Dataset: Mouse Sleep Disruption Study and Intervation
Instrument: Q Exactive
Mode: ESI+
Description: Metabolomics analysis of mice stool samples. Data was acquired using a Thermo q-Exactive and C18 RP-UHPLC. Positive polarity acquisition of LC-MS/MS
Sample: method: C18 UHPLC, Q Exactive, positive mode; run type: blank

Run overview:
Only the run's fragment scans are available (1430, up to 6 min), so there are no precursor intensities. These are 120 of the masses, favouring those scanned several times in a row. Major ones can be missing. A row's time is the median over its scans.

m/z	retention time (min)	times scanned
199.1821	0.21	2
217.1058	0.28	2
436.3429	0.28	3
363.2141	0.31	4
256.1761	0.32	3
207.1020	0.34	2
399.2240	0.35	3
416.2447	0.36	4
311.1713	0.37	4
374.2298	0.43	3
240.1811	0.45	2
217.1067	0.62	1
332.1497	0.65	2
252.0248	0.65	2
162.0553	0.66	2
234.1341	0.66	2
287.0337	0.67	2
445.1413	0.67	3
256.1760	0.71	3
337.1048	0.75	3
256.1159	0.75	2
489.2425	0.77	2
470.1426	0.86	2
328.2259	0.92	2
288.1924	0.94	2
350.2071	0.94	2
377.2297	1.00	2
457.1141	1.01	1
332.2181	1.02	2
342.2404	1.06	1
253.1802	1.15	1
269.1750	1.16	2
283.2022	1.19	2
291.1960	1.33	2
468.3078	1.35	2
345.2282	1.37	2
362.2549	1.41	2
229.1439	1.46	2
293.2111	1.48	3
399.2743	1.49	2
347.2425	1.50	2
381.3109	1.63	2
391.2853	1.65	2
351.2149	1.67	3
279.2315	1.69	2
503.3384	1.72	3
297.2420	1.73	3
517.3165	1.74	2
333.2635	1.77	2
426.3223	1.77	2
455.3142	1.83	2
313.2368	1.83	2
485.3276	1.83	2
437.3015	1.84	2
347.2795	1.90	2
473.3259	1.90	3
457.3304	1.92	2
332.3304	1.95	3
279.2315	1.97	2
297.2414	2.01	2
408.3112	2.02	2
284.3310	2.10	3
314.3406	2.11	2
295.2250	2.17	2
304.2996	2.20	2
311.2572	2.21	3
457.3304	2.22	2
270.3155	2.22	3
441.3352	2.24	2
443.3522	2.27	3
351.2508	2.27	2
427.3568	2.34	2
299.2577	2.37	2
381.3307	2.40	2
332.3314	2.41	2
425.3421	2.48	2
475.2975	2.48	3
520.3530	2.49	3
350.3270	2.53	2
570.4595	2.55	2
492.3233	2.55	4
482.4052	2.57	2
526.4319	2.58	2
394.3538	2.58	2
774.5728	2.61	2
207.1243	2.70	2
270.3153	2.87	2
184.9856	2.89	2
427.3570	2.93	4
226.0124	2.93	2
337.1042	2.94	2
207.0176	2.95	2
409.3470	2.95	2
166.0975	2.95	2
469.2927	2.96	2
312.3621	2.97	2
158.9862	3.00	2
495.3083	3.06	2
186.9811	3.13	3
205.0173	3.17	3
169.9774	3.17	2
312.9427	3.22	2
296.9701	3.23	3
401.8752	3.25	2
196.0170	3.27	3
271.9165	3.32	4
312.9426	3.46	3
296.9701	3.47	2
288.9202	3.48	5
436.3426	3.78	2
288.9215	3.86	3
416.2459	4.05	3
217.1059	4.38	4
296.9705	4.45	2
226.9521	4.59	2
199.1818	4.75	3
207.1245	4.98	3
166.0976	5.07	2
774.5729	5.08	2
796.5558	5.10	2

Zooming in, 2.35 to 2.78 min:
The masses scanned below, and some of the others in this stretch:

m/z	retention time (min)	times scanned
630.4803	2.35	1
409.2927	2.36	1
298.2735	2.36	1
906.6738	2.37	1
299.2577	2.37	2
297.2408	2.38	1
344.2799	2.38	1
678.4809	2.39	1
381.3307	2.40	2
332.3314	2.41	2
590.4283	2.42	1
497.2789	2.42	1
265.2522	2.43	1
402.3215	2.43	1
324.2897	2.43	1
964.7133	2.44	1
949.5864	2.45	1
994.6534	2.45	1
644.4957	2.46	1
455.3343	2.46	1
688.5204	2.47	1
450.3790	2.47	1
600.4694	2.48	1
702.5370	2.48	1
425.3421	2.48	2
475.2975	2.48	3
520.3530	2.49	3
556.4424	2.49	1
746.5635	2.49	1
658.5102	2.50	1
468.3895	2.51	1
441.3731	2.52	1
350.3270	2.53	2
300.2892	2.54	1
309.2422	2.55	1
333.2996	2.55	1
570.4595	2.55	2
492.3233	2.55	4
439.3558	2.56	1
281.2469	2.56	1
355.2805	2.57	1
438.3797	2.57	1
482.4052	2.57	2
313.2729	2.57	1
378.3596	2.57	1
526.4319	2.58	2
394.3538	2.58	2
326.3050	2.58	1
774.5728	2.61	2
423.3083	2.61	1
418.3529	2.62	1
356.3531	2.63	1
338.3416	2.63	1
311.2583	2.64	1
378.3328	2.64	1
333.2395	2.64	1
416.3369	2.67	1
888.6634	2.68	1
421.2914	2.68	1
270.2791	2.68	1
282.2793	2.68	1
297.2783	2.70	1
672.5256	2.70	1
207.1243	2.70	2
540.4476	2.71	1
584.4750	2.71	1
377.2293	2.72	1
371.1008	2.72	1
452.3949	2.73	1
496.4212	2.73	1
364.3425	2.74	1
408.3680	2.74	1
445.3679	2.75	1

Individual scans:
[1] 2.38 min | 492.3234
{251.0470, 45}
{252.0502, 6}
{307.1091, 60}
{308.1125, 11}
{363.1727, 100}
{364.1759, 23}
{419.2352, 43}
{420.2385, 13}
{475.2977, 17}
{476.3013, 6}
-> Tentatively bis(2,4-ditert-butylphenyl) hydrogen phosphate, CC(C)(C)c1ccc(OP(=O)(O)Oc2ccc(C(C)(C)C)cc2C(C)(C)C)c(C(C)(C)C)c1 (C28H43O4P, [M+NH4]+). (p = 0.64). Likely class: Organic phosphoric acids and derivatives.
Peaks: 251.0470 = C12H12O4P+; 307.1091 = C16H20O4P+; 363.1727 = C20H28O4P+; 419.2352 = C24H36O4P+; 475.2977 = C28H44O4P+
Candidates for C28H43O4P [M+NH4]+, with the chance of each: 0.64 bis(2,4-ditert-butylphenyl) hydrogen phosphate, CC(C)(C)c1ccc(OP(=O)(O)Oc2ccc(C(C)(C)C)cc2C(C)(C)C)c(C(C)(C)C)c1; 0.04 bis(2,6-ditert-butylphenyl) hydrogen phosphate, CC(C)(C)c1cccc(C(C)(C)C)c1OP(=O)(O)Oc1c(C(C)(C)C)cccc1C(C)(C)C; 0.03 bis(3,5-ditert-butylphenyl) hydrogen phosphate, CC(C)(C)c1cc(OP(=O)(O)Oc2cc(C(C)(C)C)cc(C(C)(C)C)c2)cc(C(C)(C)C)c1; 0.29 not listed

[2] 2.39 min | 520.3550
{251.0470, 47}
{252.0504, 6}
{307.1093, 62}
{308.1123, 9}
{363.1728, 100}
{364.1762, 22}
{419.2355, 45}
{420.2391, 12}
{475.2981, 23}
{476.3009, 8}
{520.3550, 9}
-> Tentatively bis(2,4-ditert-butylphenyl) ethyl phosphate, CCOP(=O)(Oc1ccc(C(C)(C)C)cc1C(C)(C)C)Oc1ccc(C(C)(C)C)cc1C(C)(C)C (C30H47O4P, [M+NH4]+). (p = 0.67).
Peaks: 251.0470 = C12H12O4P+; 307.1093 = C16H20O4P+; 363.1728 = C20H28O4P+; 419.2355 = C24H36O4P+; 475.2981 = C28H44O4P+; 520.3550 = C30H51NO4P+ precursor
Candidates for C30H47O4P [M+NH4]+, with the chance of each: 0.67 bis(2,4-ditert-butylphenyl) ethyl phosphate, CCOP(=O)(Oc1ccc(C(C)(C)C)cc1C(C)(C)C)Oc1ccc(C(C)(C)C)cc1C(C)(C)C; 0.33 not listed

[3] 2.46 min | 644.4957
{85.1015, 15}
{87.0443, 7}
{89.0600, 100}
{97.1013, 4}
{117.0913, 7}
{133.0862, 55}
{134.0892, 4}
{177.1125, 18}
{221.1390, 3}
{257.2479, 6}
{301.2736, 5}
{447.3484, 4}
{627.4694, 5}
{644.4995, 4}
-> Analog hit: Polidocanol | CCCCCCCCCCCCOCCOCCOCCOCCOCCOCCOCCOCCOCCO | [M+NH4]+ | delta +44.0262 | +C2H4O. 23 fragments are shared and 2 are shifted. Likely C32H66O11, observed as [M+NH4]+. The scaffold is a hypothesis.
Peaks: 85.1015 = C6H13+; 87.0443 = C4H7O2+; 89.0600 = C4H9O2+; 97.1013 = C7H13+; 117.0913 = C6H13O2+; 133.0862 = C6H13O3+; 177.1125 = C8H17O4+; 221.1390 = C10H21O5+; 257.2479 = C16H33O2+; 301.2736 = C18H37O3+; 627.4694 = C32H67O11+; 644.4995 = C32H70NO11+ precursor

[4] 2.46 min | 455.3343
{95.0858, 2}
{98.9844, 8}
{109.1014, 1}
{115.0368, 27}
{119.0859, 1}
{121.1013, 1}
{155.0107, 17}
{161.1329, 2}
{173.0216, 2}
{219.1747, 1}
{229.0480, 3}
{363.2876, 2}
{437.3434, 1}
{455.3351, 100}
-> Tentative composition C24H48NaO6+. (p = 0.70).
Peaks: 95.0858 = C7H11+; 109.1014 = C8H13+; 115.0368 = C3H8NaO3+; 119.0859 = C9H11+; 121.1013 = C9H13+; 161.1329 = C12H17+; 219.1747 = C15H23O+; 455.3351 = C24H48NaO6+ precursor

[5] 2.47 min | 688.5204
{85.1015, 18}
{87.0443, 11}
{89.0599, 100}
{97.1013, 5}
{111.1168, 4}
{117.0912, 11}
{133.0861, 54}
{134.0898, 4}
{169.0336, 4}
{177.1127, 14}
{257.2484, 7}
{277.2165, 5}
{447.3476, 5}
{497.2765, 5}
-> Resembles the [M+NH4]+ spectrum of Polidocanol (CCCCCCCCCCCCOCCOCCOCCOCCOCCOCCOCCOCCOCCO, m/z 600.4681); the precursor differs by +C4H8O2. 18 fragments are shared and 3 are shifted. That gives C34H70O12 ([M+NH4]+). The scaffold is a hypothesis.
Peaks: 85.1015 = C6H13+; 87.0443 = C4H7O2+; 89.0599 = C4H9O2+; 97.1013 = C7H13+; 111.1168 = C8H15+; 117.0912 = C6H13O2+; 133.0861 = C6H13O3+; 177.1127 = C8H17O4+; 257.2484 = C16H33O2+

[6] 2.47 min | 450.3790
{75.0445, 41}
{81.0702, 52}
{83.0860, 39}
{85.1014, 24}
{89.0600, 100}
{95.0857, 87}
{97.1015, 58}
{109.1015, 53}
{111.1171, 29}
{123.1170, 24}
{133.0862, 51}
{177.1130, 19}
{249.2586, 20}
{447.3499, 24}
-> Tentative composition C24H52NO6+. This ion alone may not settle the call. (p = 0.69).
Peaks: 75.0445 = C3H7O2+; 81.0702 = C6H9+; 83.0860 = C6H11+; 85.1014 = C6H13+; 95.0857 = C7H11+; 97.1015 = C7H13+; 109.1015 = C8H13+; 111.1171 = C8H15+; 123.1170 = C9H15+

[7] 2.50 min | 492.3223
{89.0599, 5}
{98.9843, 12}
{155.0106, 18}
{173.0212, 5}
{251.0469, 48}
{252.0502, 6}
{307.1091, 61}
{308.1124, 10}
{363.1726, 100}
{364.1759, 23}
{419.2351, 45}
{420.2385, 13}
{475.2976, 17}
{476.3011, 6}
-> Tentatively bis(2,4-ditert-butylphenyl) hydrogen phosphate, CC(C)(C)c1ccc(OP(=O)(O)Oc2ccc(C(C)(C)C)cc2C(C)(C)C)c(C(C)(C)C)c1 (C28H43O4P, [M+NH4]+). (p = 0.62). Likely class: Organic phosphoric acids and derivatives.
Peaks: 98.9843 = H4O4P+; 251.0469 = C12H12O4P+; 307.1091 = C16H20O4P+; 363.1726 = C20H28O4P+; 419.2351 = C24H36O4P+; 475.2976 = C28H44O4P+
Candidates for C28H43O4P [M+NH4]+, with the chance of each: 0.62 bis(2,4-ditert-butylphenyl) hydrogen phosphate, CC(C)(C)c1ccc(OP(=O)(O)Oc2ccc(C(C)(C)C)cc2C(C)(C)C)c(C(C)(C)C)c1; 0.04 bis(2,6-ditert-butylphenyl) hydrogen phosphate, CC(C)(C)c1cccc(C(C)(C)C)c1OP(=O)(O)Oc1c(C(C)(C)C)cccc1C(C)(C)C; 0.03 bis(3,5-ditert-butylphenyl) hydrogen phosphate, CC(C)(C)c1cc(OP(=O)(O)Oc2cc(C(C)(C)C)cc(C(C)(C)C)c2)cc(C(C)(C)C)c1; 0.31 not listed

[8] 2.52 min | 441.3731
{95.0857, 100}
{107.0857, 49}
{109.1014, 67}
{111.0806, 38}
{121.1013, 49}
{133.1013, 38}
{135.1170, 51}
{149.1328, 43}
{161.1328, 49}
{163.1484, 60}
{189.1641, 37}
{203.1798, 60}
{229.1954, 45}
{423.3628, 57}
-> The ion is C30H49O2+. (p = 1.00). Likely class: Prenol lipids.
Peaks: 95.0857 = C7H11+; 107.0857 = C8H11+; 109.1014 = C8H13+; 111.0806 = C7H11O+; 121.1013 = C9H13+; 133.1013 = C10H13+; 135.1170 = C10H15+; 149.1328 = C11H17+; 161.1328 = C12H17+; 163.1484 = C12H19+; 189.1641 = C14H21+; 203.1798 = C15H23+; 229.1954 = C17H25+; 423.3628 = C30H47O+

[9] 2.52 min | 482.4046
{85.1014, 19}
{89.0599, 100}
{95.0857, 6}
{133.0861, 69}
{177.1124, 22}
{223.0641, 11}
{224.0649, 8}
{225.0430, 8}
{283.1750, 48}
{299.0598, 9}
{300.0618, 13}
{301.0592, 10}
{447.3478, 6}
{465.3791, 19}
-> Likely formula C25H52O7 ([M+NH4]+, ion C25H56NO7+). (p = 0.95). Likely class: Organooxygen compounds.
Peaks: 85.1014 = C6H13+; 95.0857 = C7H11+; 283.1750 = C12H27O7+; 465.3791 = C25H53O7+

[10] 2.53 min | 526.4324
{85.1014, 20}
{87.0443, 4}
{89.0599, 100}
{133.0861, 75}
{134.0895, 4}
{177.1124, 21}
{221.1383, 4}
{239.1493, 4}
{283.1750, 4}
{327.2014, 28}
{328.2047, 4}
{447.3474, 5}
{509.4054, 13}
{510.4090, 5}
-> Likely formula C27H56O8 ([M+NH4]+, ion C27H60NO8+). (p = 0.97). Likely class: Organooxygen compounds.
Peaks: 85.1014 = C6H13+; 239.1493 = C10H23O6+; 283.1750 = C12H27O7+; 327.2014 = C14H31O8+; 509.4054 = C27H57O8+
Candidates for C27H56O8 [M+NH4]+, with the chance of each: 0.19 CCCCCCCCCCCCCOCCOCCOCCOCCOCCOCCOCCO; 0.10 CCCCCCCCCCCC(C)OCCOCCOCCOCCOCCOCCOCCO (in silico); 0.71 not listed

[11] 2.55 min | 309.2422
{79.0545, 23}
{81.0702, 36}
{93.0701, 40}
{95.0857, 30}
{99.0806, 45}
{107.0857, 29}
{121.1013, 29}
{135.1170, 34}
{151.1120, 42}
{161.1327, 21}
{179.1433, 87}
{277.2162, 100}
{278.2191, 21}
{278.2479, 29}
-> The ion is C19H33O3+. (p = 1.00). Likely class: Fatty Acyls.
Peaks: 79.0545 = C6H7+; 81.0702 = C6H9+; 93.0701 = C7H9+; 95.0857 = C7H11+; 99.0806 = C6H11O+; 107.0857 = C8H11+; 121.1013 = C9H13+; 135.1170 = C10H15+; 151.1120 = C10H15O+; 161.1327 = C12H17+; 179.1433 = C12H19O+; 277.2162 = C18H29O2+

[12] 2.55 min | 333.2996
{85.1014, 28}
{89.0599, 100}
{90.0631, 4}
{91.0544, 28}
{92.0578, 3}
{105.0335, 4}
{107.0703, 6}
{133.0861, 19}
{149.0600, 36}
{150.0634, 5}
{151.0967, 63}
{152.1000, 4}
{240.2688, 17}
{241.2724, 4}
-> The ion is C19H41O4+. (p = 1.00). Likely class: Organooxygen compounds.
Peaks: 85.1014 = C6H13+; 91.0544 = C7H7+; 107.0703 = C4H11O3+; 151.0967 = C6H15O4+

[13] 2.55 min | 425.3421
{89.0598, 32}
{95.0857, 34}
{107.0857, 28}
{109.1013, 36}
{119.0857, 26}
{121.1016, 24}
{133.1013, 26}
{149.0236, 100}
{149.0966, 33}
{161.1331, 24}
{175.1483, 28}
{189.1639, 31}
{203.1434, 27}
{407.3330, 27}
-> The ion is C29H45O2+. (p = 0.92).
Peaks: 95.0857 = C7H11+; 107.0857 = C8H11+; 109.1013 = C8H13+; 119.0857 = C9H11+; 121.1016 = C9H13+; 133.1013 = C10H13+; 149.0966 = C10H13O+; 161.1331 = C12H17+; 175.1483 = C13H19+; 189.1639 = C14H21+; 203.1434 = C14H19O+; 407.3330 = C29H43O+

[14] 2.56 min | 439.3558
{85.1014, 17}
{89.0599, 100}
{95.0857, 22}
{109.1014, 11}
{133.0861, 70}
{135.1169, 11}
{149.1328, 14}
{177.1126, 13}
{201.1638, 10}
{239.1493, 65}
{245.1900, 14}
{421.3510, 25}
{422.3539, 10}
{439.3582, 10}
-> Small ions: 149.1328 C11H17+, 135.1169 C10H15+, 109.1014 C8H13+, 95.0857 C7H11+, 89.0599 C4H9O2+, 85.1014 C6H13+. Possible markers: 89.0599 (polyethylene glycol unit). No formula scored well. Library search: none.

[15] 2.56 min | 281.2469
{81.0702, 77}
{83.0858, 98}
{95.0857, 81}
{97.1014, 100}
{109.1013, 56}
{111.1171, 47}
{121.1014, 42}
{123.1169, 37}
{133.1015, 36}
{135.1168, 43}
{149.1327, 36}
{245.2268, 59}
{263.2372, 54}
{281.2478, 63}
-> The ion is C18H33O2+. (p = 1.00). Likely class: Fatty Acyls.
Peaks: 81.0702 = C6H9+; 83.0858 = C6H11+; 95.0857 = C7H11+; 97.1014 = C7H13+; 109.1013 = C8H13+; 111.1171 = C8H15+; 121.1014 = C9H13+; 123.1169 = C9H15+; 133.1015 = C10H13+; 135.1168 = C10H15+; 149.1327 = C11H17+; 245.2268 = C18H29+; 263.2372 = C18H31O+; 281.2478 = C18H33O2+ precursor

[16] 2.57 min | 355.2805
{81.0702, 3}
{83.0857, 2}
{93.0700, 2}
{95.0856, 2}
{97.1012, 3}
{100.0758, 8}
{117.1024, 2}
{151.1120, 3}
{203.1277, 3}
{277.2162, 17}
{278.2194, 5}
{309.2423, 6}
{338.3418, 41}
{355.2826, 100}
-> The ion is C19H40NaO4+. This ion alone may not settle the call.

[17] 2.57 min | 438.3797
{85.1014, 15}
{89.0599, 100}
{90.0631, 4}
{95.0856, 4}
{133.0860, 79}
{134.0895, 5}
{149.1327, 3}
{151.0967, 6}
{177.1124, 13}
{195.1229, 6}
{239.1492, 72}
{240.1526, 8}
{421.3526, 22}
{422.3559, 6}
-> Likely formula C23H48O6 ([M+NH4]+, ion C23H52NO6+). (p = 0.99). Likely class: Organooxygen compounds.
Peaks: 85.1014 = C6H13+; 151.0967 = C6H15O4+; 195.1229 = C8H19O5+; 239.1492 = C10H23O6+; 421.3526 = C23H49O6+

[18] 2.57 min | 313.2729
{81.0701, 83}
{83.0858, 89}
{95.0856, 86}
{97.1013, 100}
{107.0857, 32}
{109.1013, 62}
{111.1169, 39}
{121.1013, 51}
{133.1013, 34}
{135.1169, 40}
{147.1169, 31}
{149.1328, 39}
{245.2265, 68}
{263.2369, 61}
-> The ion is C19H37O3+. (p = 0.99). Likely class: Fatty Acyls. May be an in-source fragment.
Peaks: 81.0701 = C6H9+; 83.0858 = C6H11+; 95.0856 = C7H11+; 97.1013 = C7H13+; 107.0857 = C8H11+; 109.1013 = C8H13+; 111.1169 = C8H15+; 121.1013 = C9H13+; 133.1013 = C10H13+; 135.1169 = C10H15+; 147.1169 = C11H15+; 149.1328 = C11H17+; 245.2265 = C18H29+; 263.2369 = C18H31O+

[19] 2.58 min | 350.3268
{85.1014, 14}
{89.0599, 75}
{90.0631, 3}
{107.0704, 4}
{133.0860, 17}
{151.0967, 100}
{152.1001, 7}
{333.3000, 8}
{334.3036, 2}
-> Tentatively 2-[2-(2-tridecoxyethoxy)ethoxy]ethanol, CCCCCCCCCCCCCOCCOCCOCCO or a related isomer (C19H40O4, [M+NH4]+). (p = 0.57). Likely class: Organooxygen compounds.
Peaks: 85.1014 = C6H13+; 151.0967 = C6H15O4+; 333.3000 = C19H41O4+

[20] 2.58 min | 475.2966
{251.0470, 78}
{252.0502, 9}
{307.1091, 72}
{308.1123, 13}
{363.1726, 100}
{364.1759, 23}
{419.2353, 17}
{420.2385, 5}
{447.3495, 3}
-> This mass peaks at the same time as that of scan 1, and the two masses fit one molecule, C28H43O4P, as [M+NH4]+ there and [M+H]+ here. The ion is then C28H44O4P+.
Peaks: 251.0470 = C12H12O4P+; 307.1091 = C16H20O4P+; 363.1726 = C20H28O4P+; 419.2353 = C24H36O4P+

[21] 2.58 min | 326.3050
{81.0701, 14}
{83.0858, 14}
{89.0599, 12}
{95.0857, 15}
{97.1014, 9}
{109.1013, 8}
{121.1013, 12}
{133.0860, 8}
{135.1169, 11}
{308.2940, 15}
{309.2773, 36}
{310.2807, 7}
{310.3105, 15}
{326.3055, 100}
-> A weak lead: NAE 18:1, C20H39NO2, [M+H]+. (p = 0.51).
Peaks: 81.0701 = C6H9+; 83.0858 = C6H11+; 95.0857 = C7H11+; 97.1014 = C7H13+; 109.1013 = C8H13+; 121.1013 = C9H13+; 135.1169 = C10H15+; 308.2940 = C20H38NO+; 309.2773 = C20H37O2+; 326.3055 = C20H40NO2+ precursor

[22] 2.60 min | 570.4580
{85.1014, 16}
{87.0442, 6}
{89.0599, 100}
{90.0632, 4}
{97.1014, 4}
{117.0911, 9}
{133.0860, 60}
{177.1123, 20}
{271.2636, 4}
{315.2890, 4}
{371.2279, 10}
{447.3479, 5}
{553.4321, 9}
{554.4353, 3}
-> Level 3: related to the [M+NH4]+ ion of Polidocanol, CCCCCCCCCCCCOCCOCCOCCOCCOCCOCCOCCOCCOCCO, with -CH2O (-30.0106 Da). (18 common, 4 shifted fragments) So [M+NH4]+ of C29H60O9. Treat the relationship as a lead only.
Peaks: 85.1014 = C6H13+; 87.0442 = C4H7O2+; 89.0599 = C4H9O2+; 97.1014 = C7H13+; 117.0911 = C6H13O2+; 133.0860 = C6H13O3+; 177.1123 = C8H17O4+; 271.2636 = C17H35O2+; 371.2279 = C16H35O9+; 553.4321 = C29H61O9+

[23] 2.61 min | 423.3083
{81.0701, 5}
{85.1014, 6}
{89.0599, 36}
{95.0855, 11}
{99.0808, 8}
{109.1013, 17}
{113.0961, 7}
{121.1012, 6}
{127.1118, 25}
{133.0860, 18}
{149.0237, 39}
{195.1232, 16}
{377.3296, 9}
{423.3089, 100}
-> Small ions: 121.1012 C9H13+, 109.1013 C8H13+, 95.0855 C7H11+, 89.0599 C4H9O2+, 85.1014 C6H13+, 81.0701 C6H9+. Possible markers: 89.0599 (polyethylene glycol unit). No formula scored well. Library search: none.

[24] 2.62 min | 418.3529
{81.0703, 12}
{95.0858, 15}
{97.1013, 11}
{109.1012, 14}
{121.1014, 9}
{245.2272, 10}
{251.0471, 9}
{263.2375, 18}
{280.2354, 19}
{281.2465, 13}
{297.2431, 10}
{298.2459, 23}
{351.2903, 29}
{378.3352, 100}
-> Small ions: 121.1014 C9H13+, 109.1012 C8H13+, 97.1013 C7H13+, 95.0858 C7H11+, 81.0703 C6H9+. No formula scored well. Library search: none.

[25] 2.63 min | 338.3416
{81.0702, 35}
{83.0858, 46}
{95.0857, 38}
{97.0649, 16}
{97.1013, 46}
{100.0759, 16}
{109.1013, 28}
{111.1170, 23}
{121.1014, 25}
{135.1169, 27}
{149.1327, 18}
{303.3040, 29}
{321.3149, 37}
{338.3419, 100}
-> The ion is C22H44NO+. (p = 1.00). Likely class: Fatty Acyls.
Peaks: 81.0702 = C6H9+; 83.0858 = C6H11+; 95.0857 = C7H11+; 97.0649 = C6H9O+; 97.1013 = C7H13+; 100.0759 = C5H10NO+; 109.1013 = C8H13+; 111.1170 = C8H15+; 121.1014 = C9H13+; 135.1169 = C10H15+; 149.1327 = C11H17+; 303.3040 = C22H39+; 321.3149 = C22H41O+; 338.3419 = C22H44NO+ precursor

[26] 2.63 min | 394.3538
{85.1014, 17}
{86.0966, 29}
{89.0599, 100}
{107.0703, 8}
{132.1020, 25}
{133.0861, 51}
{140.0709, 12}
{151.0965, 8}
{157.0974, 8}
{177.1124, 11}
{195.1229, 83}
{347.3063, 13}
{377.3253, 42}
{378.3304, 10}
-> The ion is C21H48NO5+. (p = 0.99). Likely class: Organooxygen compounds.
Peaks: 85.1014 = C6H13+; 107.0703 = C4H11O3+; 151.0965 = C6H15O4+; 195.1229 = C8H19O5+; 377.3253 = C21H45O5+

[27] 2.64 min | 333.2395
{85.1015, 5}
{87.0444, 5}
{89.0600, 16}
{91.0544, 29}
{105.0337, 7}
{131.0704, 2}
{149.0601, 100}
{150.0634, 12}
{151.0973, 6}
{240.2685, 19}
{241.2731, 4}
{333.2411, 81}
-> Small ions: 91.0544 C7H7+, 89.0600 C4H9O2+, 85.1015 C6H13+. Possible markers: 91.0544 (benzyl or tropylium), 89.0600 (polyethylene glycol unit). Tentative formulas, best first: C16H33N2O5+, score 0.17. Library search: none.

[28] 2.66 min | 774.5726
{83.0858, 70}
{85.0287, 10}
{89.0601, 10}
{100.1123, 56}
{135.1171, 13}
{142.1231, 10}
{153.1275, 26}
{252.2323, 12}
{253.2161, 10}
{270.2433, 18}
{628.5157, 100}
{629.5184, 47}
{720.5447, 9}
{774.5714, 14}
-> Likely formula C42H79NO11 ([M+H]+, ion C42H80NO11+). (p = 0.90). Likely class: Fatty Acyls.
Peaks: 83.0858 = C6H11+; 85.0287 = C4H5O2+; 100.1123 = C6H14N+; 135.1171 = C10H15+; 142.1231 = C8H16NO+; 153.1275 = C10H17O+; 252.2323 = C16H30NO+; 253.2161 = C16H29O2+; 270.2433 = C16H32NO2+; 628.5157 = C36H70NO7+; 720.5447 = C42H74NO8+; 774.5714 = C42H80NO11+ precursor
Candidates for C42H79NO11 [M+H]+, with the chance of each: 0.54 Rhizoleucinoside, CCCCCCCC(CC(=O)NC(CO)CC(C)C)OC(=O)CC(CCCCCCC)OC(=O)CC(CCCCCCC)OC1OC(C)C(O)C(O)C1O; 0.46 not listed

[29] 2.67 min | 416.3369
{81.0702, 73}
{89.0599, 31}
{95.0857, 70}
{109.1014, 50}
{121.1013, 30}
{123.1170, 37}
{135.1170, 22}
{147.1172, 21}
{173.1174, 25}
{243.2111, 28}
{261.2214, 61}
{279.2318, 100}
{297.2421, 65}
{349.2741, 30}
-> Small ions: 147.1172 C11H15+, 135.1170 C10H15+, 123.1170 C9H15+, 121.1013 C9H13+, 109.1014 C8H13+, 95.0857 C7H11+, 89.0599 C4H9O2+, 81.0702 C6H9+. Possible markers: 89.0599 (polyethylene glycol unit). Tentative formulas, best first: C23H46NO5+, score 0.25. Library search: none.

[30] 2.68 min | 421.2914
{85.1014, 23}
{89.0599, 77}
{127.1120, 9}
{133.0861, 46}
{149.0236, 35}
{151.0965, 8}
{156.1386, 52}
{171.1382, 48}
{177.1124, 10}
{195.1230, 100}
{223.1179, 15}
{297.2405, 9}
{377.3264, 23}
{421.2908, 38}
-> Small ions: 89.0599 C4H9O2+, 85.1014 C6H13+. Possible markers: 89.0599 (polyethylene glycol unit). Tentative formulas, best first: C20H41N2O7+, score 0.14. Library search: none.

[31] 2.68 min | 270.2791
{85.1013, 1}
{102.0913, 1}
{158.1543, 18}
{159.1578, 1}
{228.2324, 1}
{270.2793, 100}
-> Likely formula C17H35NO ([M+H]+, ion C17H36NO+). (p = 0.98).
Peaks: 85.1013 = C6H13+; 102.0913 = C5H12NO+; 158.1543 = C9H20NO+; 228.2324 = C14H30NO+; 270.2793 = C17H36NO+ precursor
Candidates for C17H35NO [M+H]+, with the chance of each: 0.14 N-octylnonanamide, CCCCCCCCNC(=O)CCCCCCCC; 0.09 N-(2-ethylhexyl)-3,5,5-trimethylhexanamide, CCCCC(CC)CNC(=O)CC(C)CC(C)(C)C; 0.06 7-methyl-N-octyloctanamide, CCCCCCCCNC(=O)CCCCCC(C)C; 0.71 not listed

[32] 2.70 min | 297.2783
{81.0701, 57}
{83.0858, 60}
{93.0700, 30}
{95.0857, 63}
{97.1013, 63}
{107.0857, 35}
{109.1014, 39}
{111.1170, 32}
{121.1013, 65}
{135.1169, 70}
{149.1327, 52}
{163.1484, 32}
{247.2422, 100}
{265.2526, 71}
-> Likely formula C19H36O2 ([M+H]+, ion C19H37O2+). (p = 0.84). Likely class: Fatty Acyls.
Peaks: 81.0701 = C6H9+; 83.0858 = C6H11+; 93.0700 = C7H9+; 95.0857 = C7H11+; 97.1013 = C7H13+; 107.0857 = C8H11+; 109.1014 = C8H13+; 111.1170 = C8H15+; 121.1013 = C9H13+; 135.1169 = C10H15+; 149.1327 = C11H17+; 163.1484 = C12H19+; 247.2422 = C18H31+; 265.2526 = C18H33O+

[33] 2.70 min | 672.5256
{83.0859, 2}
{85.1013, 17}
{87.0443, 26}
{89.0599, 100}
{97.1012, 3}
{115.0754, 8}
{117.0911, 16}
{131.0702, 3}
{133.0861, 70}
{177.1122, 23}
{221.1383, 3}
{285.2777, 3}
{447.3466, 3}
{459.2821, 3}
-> Likely formula C34H70O11 ([M+NH4]+, ion C34H74NO11+). (p = 0.89). Likely class: Organooxygen compounds.
Peaks: 85.1013 = C6H13+; 87.0443 = C4H7O2+; 89.0599 = C4H9O2+; 115.0754 = C6H11O2+; 117.0911 = C6H13O2+; 133.0861 = C6H13O3+; 177.1122 = C8H17O4+
Candidates for C34H70O11 [M+NH4]+, with the chance of each: 0.28 CCCCCCCCCCCCCCOCCOCCOCCOCCOCCOCCOCCOCCOCCOCCO; 0.05 CCCCCCCCCCCCC(C)OCCOCCOCCOCCOCCOCCOCCOCCOCCOCCO (in silico); 0.67 not listed

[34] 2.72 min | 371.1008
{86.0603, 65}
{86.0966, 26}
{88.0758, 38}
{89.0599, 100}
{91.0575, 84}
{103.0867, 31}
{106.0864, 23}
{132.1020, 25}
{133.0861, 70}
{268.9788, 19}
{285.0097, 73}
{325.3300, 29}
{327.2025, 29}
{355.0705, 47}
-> Tentative composition C17H20KN2O5+. (p = 0.53).
Peaks: 86.0603 = C4H8NO+; 86.0966 = C5H12N+; 88.0758 = C4H10NO+; 103.0867 = C4H11N2O+; 106.0864 = C4H12NO2+; 132.1020 = C6H14NO2+; 355.0705 = C16H16KN2O5+

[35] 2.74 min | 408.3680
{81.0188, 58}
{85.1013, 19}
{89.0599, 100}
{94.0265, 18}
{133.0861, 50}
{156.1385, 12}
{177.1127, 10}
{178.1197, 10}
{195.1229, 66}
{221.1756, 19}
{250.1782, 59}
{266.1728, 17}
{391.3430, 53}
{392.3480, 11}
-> Tentatively 2-[2-[2-(2-tetradecoxyethoxy)ethoxy]ethoxy]ethanol, CCCCCCCCCCCCCCOCCOCCOCCOCCO or a related isomer (C22H46O5, [M+NH4]+). (p = 0.50).
Peaks: 85.1013 = C6H13+; 156.1385 = C9H18NO+; 195.1229 = C8H19O5+; 221.1756 = C11H25O4+; 391.3430 = C22H47O5+
Candidates for C22H46O5 [M+NH4]+, with the chance of each: 0.41 2-[2-[2-(2-tetradecoxyethoxy)ethoxy]ethoxy]ethanol, CCCCCCCCCCCCCCOCCOCCOCCOCCO; 0.59 not listed

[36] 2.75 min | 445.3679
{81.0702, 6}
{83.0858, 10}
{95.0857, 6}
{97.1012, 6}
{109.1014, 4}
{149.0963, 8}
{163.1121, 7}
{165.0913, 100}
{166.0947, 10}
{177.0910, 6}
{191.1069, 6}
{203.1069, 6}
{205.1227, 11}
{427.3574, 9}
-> The ion is C29H49O3+. (p = 1.00). Likely class: Prenol lipids.
Peaks: 81.0702 = C6H9+; 83.0858 = C6H11+; 95.0857 = C7H11+; 97.1012 = C7H13+; 109.1014 = C8H13+; 149.0963 = C10H13O+; 163.1121 = C11H15O+; 165.0913 = C10H13O2+; 177.0910 = C11H13O2+; 191.1069 = C12H15O2+; 203.1069 = C13H15O2+; 205.1227 = C13H17O2+; 427.3574 = C29H47O2+

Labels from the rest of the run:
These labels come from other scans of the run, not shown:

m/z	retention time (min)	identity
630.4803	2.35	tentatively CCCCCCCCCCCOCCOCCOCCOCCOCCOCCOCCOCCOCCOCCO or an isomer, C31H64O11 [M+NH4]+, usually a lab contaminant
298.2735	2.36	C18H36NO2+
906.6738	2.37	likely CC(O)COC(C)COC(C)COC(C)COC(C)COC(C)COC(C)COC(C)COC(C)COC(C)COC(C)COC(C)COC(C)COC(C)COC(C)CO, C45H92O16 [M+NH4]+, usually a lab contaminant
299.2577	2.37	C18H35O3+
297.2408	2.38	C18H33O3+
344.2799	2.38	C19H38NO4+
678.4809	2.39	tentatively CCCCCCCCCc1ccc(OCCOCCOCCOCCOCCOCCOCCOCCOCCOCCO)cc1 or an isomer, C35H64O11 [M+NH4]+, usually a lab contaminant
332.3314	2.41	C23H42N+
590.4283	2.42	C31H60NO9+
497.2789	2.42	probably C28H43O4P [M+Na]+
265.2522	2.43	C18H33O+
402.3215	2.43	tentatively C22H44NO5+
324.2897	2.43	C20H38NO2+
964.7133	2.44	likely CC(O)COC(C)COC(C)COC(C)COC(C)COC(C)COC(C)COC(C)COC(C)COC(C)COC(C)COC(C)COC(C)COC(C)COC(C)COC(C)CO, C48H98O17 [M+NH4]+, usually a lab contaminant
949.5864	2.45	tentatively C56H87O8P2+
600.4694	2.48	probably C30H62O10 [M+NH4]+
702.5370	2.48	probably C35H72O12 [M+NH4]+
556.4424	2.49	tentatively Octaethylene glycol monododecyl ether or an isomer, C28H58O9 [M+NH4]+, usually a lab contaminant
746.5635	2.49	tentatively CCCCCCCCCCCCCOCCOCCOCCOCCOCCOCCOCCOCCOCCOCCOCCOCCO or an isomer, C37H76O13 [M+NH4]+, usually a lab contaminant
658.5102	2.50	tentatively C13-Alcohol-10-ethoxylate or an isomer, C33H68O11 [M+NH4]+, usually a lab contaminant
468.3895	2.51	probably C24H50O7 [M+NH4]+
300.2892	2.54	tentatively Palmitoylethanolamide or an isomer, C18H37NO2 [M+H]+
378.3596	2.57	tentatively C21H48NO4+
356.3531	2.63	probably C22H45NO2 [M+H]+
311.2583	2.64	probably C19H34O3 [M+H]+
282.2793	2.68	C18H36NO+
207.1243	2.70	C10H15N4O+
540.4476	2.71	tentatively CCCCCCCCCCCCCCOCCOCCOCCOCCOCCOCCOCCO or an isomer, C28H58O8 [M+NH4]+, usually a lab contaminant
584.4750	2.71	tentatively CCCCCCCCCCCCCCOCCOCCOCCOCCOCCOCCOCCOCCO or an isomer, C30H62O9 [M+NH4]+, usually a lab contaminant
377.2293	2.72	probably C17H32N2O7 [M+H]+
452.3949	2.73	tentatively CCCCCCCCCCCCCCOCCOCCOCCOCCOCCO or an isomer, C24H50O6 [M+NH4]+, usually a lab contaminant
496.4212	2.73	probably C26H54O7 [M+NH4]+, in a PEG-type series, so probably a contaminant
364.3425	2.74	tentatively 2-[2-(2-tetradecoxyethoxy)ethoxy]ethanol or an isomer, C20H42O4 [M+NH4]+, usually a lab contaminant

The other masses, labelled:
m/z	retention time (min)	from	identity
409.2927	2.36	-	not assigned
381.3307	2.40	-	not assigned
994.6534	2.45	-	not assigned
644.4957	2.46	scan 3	probably C32H66O11 [M+NH4]+
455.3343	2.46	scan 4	tentatively C24H48NaO6+
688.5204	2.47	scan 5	probably C34H70O12 [M+NH4]+
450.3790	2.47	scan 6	tentatively C24H52NO6+
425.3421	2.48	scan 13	C29H45O2+
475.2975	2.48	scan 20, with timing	probably [M+H]+ of the molecule that gives 492.3233 (C28H43O4P), usually a lab contaminant
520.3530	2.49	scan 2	tentatively bis(2,4-ditert-butylphenyl) ethyl phosphate, C30H47O4P [M+NH4]+, usually a lab contaminant
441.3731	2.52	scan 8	C30H49O2+
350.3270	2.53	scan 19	tentatively 2-[2-(2-tridecoxyethoxy)ethoxy]ethanol or an isomer, C19H40O4 [M+NH4]+, usually a lab contaminant
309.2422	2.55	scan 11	C19H33O3+
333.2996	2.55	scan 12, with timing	probably [M+H]+ of the molecule that gives 350.3270 (tentatively 2-[2-(2-tridecoxyethoxy)ethoxy]ethanol or an isomer), usually a lab contaminant
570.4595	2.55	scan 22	probably C29H60O9 [M+NH4]+, in a PEG-type series, so probably a contaminant
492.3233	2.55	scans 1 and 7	tentatively bis(2,4-ditert-butylphenyl) hydrogen phosphate, C28H43O4P [M+NH4]+, usually a lab contaminant
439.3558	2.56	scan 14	not assigned
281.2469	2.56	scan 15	C18H33O2+
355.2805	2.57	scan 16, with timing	probably [M+Na]+ of the molecule that gives 350.3270 (tentatively 2-[2-(2-tridecoxyethoxy)ethoxy]ethanol or an isomer), usually a lab contaminant
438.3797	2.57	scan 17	probably C23H48O6 [M+NH4]+, in a PEG-type series, so probably a contaminant
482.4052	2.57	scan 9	probably C25H52O7 [M+NH4]+, in a PEG-type series, so probably a contaminant
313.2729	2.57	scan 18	C19H37O3+
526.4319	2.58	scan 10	probably C27H56O8 [M+NH4]+, in a PEG-type series, so probably a contaminant
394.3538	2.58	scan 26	C21H48NO5+, in a PEG-type series, so probably a contaminant
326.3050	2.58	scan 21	tentatively NAE 18:1, C20H39NO2 [M+H]+
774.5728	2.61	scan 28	probably C42H79NO11 [M+H]+
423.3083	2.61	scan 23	not assigned
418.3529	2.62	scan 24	not assigned
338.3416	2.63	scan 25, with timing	probably [M+H-H2O]+ of the molecule that gives 356.3531 (C22H45NO2)
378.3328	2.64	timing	probably [M+Na]+ of the molecule that gives 356.3531 (C22H45NO2)
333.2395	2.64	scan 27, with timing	probably [M+Na]+ of the molecule that gives 311.2583 (C19H34O3)
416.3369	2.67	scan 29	not assigned
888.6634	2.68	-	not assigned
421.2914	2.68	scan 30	not assigned
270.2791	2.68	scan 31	probably C17H35NO [M+H]+
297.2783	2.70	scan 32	probably C19H36O2 [M+H]+
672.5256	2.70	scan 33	probably C34H70O11 [M+NH4]+
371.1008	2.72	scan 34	tentatively C17H20KN2O5+
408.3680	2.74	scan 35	tentatively 2-[2-[2-(2-tetradecoxyethoxy)ethoxy]ethoxy]ethanol or an isomer, C22H46O5 [M+NH4]+, usually a lab contaminant
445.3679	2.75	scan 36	C29H49O3+

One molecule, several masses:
- At 2.53 min, 3 masses probably come from one molecule, tentatively 2-[2-(2-tridecoxyethoxy)ethoxy]ethanol or an isomer (C19H40O4), usually a lab contaminant: 350.3270 [M+NH4]+, 333.2996 [M+H]+ and 355.2805 [M+Na]+.
- At 2.55 min, 2 masses probably come from one molecule, tentatively bis(2,4-ditert-butylphenyl) hydrogen phosphate (C28H43O4P), usually a lab contaminant: 492.3233 [M+NH4]+ and 475.2975 [M+H]+.
- At 2.63 min, 3 masses probably come from one molecule, C22H45NO2: 356.3531 [M+H]+, 378.3328 [M+Na]+ and 338.3416 [M+H-H2O]+.
- At 2.64 min, 2 masses probably come from one molecule, C19H34O3: 311.2583 [M+H]+ and 333.2395 [M+Na]+.